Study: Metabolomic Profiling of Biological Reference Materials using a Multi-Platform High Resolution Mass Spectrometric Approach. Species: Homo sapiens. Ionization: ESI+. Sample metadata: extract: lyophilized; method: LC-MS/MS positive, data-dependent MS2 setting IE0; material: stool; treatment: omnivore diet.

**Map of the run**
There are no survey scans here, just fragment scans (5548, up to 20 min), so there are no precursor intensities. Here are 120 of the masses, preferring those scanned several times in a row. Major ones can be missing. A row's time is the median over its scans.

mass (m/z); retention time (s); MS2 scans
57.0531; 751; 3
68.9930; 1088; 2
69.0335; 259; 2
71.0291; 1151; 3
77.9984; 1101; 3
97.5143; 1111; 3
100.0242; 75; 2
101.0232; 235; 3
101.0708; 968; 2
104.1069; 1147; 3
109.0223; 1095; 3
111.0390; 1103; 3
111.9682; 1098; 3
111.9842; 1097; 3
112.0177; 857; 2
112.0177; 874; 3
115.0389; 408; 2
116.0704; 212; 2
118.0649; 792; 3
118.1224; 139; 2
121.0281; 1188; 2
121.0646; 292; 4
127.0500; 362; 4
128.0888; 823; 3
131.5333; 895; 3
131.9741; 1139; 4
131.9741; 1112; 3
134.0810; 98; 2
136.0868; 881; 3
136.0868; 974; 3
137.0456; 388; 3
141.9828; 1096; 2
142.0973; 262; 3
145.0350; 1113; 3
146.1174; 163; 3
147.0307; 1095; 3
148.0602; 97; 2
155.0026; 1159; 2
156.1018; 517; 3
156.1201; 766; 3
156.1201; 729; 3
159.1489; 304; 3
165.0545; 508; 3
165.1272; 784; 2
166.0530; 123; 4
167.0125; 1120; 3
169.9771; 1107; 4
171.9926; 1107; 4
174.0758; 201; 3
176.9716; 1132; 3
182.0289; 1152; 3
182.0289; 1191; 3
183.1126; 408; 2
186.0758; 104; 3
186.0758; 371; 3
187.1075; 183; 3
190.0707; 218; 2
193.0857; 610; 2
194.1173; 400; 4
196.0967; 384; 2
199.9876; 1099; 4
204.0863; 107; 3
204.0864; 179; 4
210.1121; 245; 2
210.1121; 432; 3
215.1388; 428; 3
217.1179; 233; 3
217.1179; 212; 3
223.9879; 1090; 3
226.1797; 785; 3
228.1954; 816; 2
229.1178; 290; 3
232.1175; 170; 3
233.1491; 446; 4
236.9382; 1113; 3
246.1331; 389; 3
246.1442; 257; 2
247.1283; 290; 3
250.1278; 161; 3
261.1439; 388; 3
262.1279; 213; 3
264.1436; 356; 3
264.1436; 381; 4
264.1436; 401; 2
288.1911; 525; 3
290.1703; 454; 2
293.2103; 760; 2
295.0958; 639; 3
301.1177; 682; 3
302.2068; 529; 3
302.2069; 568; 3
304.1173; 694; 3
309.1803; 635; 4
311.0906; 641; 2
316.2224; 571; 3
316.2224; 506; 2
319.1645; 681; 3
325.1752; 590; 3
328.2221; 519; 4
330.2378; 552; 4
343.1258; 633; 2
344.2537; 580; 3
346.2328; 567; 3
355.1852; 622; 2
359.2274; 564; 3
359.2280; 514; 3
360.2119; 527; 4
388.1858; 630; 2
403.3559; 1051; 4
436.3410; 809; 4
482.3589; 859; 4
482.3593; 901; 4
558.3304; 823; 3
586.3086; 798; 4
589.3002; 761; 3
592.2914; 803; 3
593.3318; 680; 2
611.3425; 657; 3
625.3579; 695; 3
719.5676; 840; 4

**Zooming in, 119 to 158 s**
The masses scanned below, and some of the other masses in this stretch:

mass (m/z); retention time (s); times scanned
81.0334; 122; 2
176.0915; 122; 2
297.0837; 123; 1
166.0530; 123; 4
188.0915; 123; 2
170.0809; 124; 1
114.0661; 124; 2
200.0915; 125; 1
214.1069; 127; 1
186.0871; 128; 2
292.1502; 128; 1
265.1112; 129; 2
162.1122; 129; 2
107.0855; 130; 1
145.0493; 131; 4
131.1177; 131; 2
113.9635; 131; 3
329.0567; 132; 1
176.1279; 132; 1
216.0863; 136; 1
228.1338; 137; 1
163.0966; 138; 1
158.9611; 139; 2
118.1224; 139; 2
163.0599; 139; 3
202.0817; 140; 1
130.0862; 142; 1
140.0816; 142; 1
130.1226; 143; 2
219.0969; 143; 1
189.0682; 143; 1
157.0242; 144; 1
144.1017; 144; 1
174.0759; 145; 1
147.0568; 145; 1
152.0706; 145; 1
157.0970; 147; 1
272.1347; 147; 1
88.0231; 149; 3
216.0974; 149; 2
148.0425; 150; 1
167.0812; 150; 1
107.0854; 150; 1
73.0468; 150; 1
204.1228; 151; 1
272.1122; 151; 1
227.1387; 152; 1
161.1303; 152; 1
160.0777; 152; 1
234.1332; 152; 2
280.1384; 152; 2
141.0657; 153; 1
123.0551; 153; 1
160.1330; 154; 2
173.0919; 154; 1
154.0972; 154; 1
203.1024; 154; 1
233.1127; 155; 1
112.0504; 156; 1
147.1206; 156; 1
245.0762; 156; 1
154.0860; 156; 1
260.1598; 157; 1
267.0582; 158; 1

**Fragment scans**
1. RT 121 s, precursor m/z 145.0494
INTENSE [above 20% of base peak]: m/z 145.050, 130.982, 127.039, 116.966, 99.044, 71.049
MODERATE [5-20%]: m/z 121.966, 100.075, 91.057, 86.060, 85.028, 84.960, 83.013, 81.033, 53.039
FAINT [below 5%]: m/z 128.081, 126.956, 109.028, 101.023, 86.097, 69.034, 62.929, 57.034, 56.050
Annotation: Composition C6H9O4+; not identified further. (p = 1.00).
Fragment ions:
  145.050 precursor
  127.039 C6H7O3+
  99.044 C5H7O2+
  85.028 C4H5O2+
  83.013 C4H3O2+
  81.033 C5H5O+
  71.049 C4H7O+
  69.034 C4H5O+
  57.034 C3H5O+
  53.039 C4H5+

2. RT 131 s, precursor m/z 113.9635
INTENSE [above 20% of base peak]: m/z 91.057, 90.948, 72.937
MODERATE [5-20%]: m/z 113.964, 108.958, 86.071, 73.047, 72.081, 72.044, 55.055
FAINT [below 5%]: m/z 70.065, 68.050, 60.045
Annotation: Reads as iron adduct ion (FeC2H4NO+). (p = 0.97)

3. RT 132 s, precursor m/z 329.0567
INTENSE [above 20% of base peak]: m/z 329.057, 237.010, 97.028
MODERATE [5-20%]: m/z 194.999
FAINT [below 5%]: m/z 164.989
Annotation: Fragments with one fitting formula: 97.028 C5H5O2+. Tentative formulas, best first: C17H14O5P+, score 0.53; C18H14ClO4+, score 0.20. If right, neutral C17H13O5P, [M+H]+. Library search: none.

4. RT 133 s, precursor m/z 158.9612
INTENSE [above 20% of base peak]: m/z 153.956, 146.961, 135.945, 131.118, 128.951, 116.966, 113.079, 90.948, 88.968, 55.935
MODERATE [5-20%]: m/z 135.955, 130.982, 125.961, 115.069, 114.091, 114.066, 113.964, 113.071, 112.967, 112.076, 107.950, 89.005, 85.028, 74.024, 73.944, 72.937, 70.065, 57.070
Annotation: Reads as inorganic or metal-containing ion. (p = 0.80)

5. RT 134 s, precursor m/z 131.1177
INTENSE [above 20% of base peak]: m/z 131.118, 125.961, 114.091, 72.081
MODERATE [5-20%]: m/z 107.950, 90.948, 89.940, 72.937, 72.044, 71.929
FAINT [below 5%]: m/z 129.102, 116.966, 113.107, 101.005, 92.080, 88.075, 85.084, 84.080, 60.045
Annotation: Tentatively N-acetylputrescine, CC(=O)NCCCCN (C6H14N2O, [M+H]+). (p = 0.58).
Candidates for C6H14N2O [M+H]+, with the chance of each:
  N-acetylputrescine, CC(=O)NCCCCN: 58%
  none of these: 42%
Fragment ions:
  131.118 precursor
  114.091 C6H12NO+
  88.075 C4H10NO+
  72.081 C4H10N+
  72.044 C3H6NO+

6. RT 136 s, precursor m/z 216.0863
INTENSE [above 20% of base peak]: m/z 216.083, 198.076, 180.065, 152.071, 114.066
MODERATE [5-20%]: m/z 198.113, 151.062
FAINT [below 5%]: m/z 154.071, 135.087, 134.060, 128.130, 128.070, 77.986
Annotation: Mass differences fit H2O to 198.076, 2 H2O to 180.065, CH2O2 + H2O to 152.071. Fragments with one fitting formula: 152.071 C8H10NO2+, 114.066 C4H8N3O+. Formula: undetermined. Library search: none.

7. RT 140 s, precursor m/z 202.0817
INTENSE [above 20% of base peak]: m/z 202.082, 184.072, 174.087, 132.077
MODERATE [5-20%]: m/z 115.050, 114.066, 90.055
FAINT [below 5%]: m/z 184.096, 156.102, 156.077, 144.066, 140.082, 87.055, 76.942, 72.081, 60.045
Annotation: Mass differences fit H2O to 184.072, CO to 174.087. Fragments with one fitting formula: 174.087 C6H12N3O3+, 156.077 C6H10N3O2+, 144.066 C6H10NO3+, 115.050 C4H7N2O2+, 114.066 C4H8N3O+, 90.055 C3H8NO2+, 87.055 C3H7N2O+, 60.045 C2H6NO+. Formula: undetermined. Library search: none.

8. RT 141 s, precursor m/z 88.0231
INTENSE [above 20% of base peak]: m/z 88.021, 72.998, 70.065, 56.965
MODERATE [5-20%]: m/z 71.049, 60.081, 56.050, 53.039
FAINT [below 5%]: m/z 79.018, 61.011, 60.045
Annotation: Fragments with one fitting formula: 56.050 C3H6N+. Formula: undetermined. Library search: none.

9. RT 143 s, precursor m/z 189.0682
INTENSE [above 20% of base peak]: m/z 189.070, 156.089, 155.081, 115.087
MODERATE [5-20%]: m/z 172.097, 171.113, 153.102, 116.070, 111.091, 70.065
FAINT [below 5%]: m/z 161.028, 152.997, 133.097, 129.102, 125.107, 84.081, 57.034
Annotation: Mass differences fit H2S to 155.081. Fragments with one fitting formula: 155.081 C7H11N2O2+, 116.070 C5H10NO2+, 115.087 C5H11N2O+, 111.091 C6H11N2+, 70.065 C4H8N+. Tentative formulas, best first: C7H13N2O2S+, score 0.40. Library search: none.

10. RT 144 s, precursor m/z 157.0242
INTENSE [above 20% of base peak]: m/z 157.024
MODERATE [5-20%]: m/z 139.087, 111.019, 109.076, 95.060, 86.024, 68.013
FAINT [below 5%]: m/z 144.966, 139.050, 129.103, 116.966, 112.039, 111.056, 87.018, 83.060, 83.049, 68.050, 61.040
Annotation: Composition C5H5N2O4+; not identified further. A better scan would help confirm this.

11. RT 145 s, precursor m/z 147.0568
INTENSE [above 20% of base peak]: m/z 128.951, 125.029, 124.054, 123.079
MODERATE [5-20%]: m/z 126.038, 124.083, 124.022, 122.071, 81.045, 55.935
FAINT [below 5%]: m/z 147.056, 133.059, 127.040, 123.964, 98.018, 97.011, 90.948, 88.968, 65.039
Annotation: Fragments with one fitting formula: 81.045 C4H5N2+. Formula: undetermined. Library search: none.

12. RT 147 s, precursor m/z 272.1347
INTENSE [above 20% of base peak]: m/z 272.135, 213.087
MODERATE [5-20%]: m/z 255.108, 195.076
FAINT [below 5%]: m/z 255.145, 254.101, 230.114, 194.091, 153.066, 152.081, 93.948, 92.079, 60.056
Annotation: Likely formula C10H17N5O4 ([M+H]+, ion C10H18N5O4+). (p = 0.84). Class: Carboxylic acids and derivatives.
Candidates for C10H17N5O4 [M+H]+, with the chance of each:
  cyclo(L-arginyl-aspartyl), N=C(N)NCCCC1NC(=O)C(CC(=O)O)NC1=O: 30%
  none of these: 70%
Fragment ions:
  272.135 precursor
  255.108 C10H15N4O4+
  213.087 C9H13N2O4+
  195.076 C9H11N2O3+
  153.066 C7H9N2O2+
  152.081 C7H10N3O+

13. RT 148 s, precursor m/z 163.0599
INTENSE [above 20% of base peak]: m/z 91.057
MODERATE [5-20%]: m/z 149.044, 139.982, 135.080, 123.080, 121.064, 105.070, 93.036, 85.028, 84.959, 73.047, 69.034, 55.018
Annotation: Composition C6H11O5+; not identified further. A better scan would help confirm this. Much of the strong signal is not assigned to this ion.

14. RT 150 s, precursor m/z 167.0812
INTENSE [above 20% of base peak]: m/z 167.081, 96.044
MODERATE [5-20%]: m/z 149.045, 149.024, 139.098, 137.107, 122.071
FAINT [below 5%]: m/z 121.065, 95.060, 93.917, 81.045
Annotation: Likely formula C8H10N2O2 ([M+H]+, ion C8H11N2O2+).

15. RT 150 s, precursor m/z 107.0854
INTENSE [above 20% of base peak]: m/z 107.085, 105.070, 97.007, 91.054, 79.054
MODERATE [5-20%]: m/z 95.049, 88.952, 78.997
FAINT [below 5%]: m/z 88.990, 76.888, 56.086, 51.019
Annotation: Composition C8H11+; not identified further. A better scan would help confirm this. (p = 0.97).
Fragment ions:
  107.085 precursor
  91.054 C7H7+
  79.054 C6H7+

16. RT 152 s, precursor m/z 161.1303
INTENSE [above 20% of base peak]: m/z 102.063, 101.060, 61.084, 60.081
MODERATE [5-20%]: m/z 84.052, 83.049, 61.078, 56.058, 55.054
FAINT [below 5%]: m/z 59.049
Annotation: Fragments with one fitting formula: 101.060 C5H9O2+, 60.081 C3H10N+, 55.054 C4H7+. Formula: undetermined. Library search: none.

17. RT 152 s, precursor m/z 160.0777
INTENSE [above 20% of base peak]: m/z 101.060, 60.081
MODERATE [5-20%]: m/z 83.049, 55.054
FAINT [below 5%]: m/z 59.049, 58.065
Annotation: Fragments with one fitting formula: 83.049 C5H7O+, 60.081 C3H10N+, 55.054 C4H7+. Formula: undetermined. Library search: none.

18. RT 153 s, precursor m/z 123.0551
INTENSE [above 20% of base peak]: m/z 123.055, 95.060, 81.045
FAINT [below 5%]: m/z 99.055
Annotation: [M+H-H2O]+ of C6H8N2O2, probably imidazole propionate, O=C(O)CCc1c[nH]cn1. (p = 0.81). Class: Azoles.
Candidates for C6H8N2O2 [M+H-H2O]+, with the chance of each:
  imidazole propionate, O=C(O)CCc1c[nH]cn1: 81%
  none of these: 19%
Fragment ions:
  123.055 precursor
  95.060 C5H7N2+
  81.045 C4H5N2+

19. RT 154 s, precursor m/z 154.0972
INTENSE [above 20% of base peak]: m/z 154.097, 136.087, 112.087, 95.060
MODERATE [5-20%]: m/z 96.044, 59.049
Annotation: [M+H]+ of C7H11N3O, probably N-Acetylhistamine, CC(=O)NCCc1c[nH]cn1. (p = 0.87).
Candidates for C7H11N3O [M+H]+, with the chance of each:
  N-Acetylhistamine, CC(=O)NCCc1c[nH]cn1: 87%
  none of these: 13%
Fragment ions:
  154.097 precursor
  136.087 C7H10N3+
  112.087 C5H10N3+
  96.044 C5H6NO+
  95.060 C5H7N2+ (piece *CCc1c[nH]cn1)
  59.049 C3H7O+

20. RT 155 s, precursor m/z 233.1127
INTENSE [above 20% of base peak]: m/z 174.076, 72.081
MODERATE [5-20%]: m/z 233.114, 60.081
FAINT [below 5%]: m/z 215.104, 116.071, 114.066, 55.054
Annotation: [M+H]+ of C9H16N2O5; a weak lead is H-val-asp-oh, CC(C)C(N)C(=O)NC(CC(=O)O)C(=O)O or something close to it. (p = 0.68). Class: Carboxylic acids and derivatives.
Fragment ions:
  233.114 precursor
  174.076 C7H12NO4+
  116.071 C5H10NO2+
  72.081 C4H10N+
  60.081 C3H10N+

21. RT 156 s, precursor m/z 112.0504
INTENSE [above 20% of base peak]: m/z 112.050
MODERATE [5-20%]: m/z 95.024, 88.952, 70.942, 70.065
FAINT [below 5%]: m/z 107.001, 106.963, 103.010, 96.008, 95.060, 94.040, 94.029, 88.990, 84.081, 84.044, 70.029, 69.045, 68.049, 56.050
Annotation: Likely formula C4H5N3O ([M+H]+, ion C4H6N3O+).

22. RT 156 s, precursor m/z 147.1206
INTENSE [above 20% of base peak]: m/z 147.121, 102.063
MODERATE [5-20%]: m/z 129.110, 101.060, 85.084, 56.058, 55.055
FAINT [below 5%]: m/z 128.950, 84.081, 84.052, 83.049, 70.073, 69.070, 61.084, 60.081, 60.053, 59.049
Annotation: Composition C7H16NO2+; not identified further. The selected precursor is its M+1 isotope peak.

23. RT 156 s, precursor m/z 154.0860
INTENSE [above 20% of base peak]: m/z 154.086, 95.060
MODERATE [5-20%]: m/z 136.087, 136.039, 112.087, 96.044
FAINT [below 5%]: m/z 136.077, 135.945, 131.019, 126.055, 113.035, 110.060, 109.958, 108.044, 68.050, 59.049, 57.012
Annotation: Best ion formula, uncertain: C8H12NO2+. A better scan would help confirm this.

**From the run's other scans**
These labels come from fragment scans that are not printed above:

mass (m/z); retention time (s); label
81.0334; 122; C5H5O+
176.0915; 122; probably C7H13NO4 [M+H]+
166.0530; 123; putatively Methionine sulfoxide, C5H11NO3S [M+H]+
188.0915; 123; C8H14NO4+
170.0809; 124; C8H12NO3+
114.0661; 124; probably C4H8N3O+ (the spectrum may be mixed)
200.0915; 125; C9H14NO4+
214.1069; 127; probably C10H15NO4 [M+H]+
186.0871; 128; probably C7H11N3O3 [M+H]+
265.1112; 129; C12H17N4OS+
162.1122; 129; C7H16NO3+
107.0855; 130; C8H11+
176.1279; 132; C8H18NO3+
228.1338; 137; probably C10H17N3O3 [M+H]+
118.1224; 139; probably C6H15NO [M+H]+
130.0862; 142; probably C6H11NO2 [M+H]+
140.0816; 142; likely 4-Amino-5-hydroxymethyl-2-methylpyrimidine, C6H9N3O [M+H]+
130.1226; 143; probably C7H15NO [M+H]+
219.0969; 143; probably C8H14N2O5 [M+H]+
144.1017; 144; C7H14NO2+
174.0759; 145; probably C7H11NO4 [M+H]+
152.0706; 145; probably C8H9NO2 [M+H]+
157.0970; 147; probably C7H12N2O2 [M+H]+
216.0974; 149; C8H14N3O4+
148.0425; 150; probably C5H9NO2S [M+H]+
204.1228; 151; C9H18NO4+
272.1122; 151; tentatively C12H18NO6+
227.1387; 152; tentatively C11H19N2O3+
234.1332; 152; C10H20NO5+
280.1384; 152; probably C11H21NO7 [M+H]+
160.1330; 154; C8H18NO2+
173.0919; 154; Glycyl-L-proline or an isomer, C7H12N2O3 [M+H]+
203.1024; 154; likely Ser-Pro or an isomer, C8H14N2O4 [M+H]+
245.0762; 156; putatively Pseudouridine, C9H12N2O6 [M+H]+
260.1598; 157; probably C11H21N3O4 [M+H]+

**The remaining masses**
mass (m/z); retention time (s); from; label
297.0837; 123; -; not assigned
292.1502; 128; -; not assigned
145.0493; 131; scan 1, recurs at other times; C6H9O4+ (perhaps background, or a peak's tail)
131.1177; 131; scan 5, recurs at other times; tentatively N-acetylputrescine, C6H14N2O [M+H]+ (perhaps background, or a peak's tail)
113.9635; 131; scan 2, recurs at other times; probably an iron adduct ion (perhaps background, or a peak's tail)
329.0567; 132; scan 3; not assigned
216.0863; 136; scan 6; not assigned
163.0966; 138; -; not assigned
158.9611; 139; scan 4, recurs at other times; probably an inorganic or metal-containing ion (perhaps background, or a peak's tail)
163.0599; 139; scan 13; probably C6H11O5+ (the spectrum may be mixed)
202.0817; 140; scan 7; not assigned
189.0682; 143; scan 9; not assigned
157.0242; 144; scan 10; probably C5H5N2O4+
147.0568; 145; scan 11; not assigned
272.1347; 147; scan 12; probably C10H17N5O4 [M+H]+
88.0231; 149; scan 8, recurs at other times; not assigned (perhaps background, or a peak's tail)
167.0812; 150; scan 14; probably C8H10N2O2 [M+H]+
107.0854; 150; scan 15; probably C8H11+
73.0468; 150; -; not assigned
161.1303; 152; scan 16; not assigned
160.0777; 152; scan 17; not assigned
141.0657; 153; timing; probably [M+H]+ of the molecule that gives 123.0551 (likely imidazole propionate)
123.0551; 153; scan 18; likely imidazole propionate, C6H8N2O2 [M+H-H2O]+
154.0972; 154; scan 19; likely N-Acetylhistamine, C7H11N3O [M+H]+
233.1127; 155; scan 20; tentatively H-val-asp-oh or an isomer, C9H16N2O5 [M+H]+
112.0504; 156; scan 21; probably C4H5N3O [M+H]+
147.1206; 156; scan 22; perhaps an isotope peak of C7H16NO2+
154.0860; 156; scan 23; tentatively C8H12NO2+
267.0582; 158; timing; probably [M+Na]+ of the molecule that gives 245.0762 (putatively Pseudouridine)

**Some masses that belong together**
- At 153 s, 2 masses probably come from one molecule, likely imidazole propionate (C6H8N2O2): 123.0551 [M+H-H2O]+ and 141.0657 [M+H]+.
- At 156 s, 2 masses probably come from one molecule, putatively Pseudouridine (C9H12N2O6): 245.0762 [M+H]+ and 267.0582 [M+Na]+.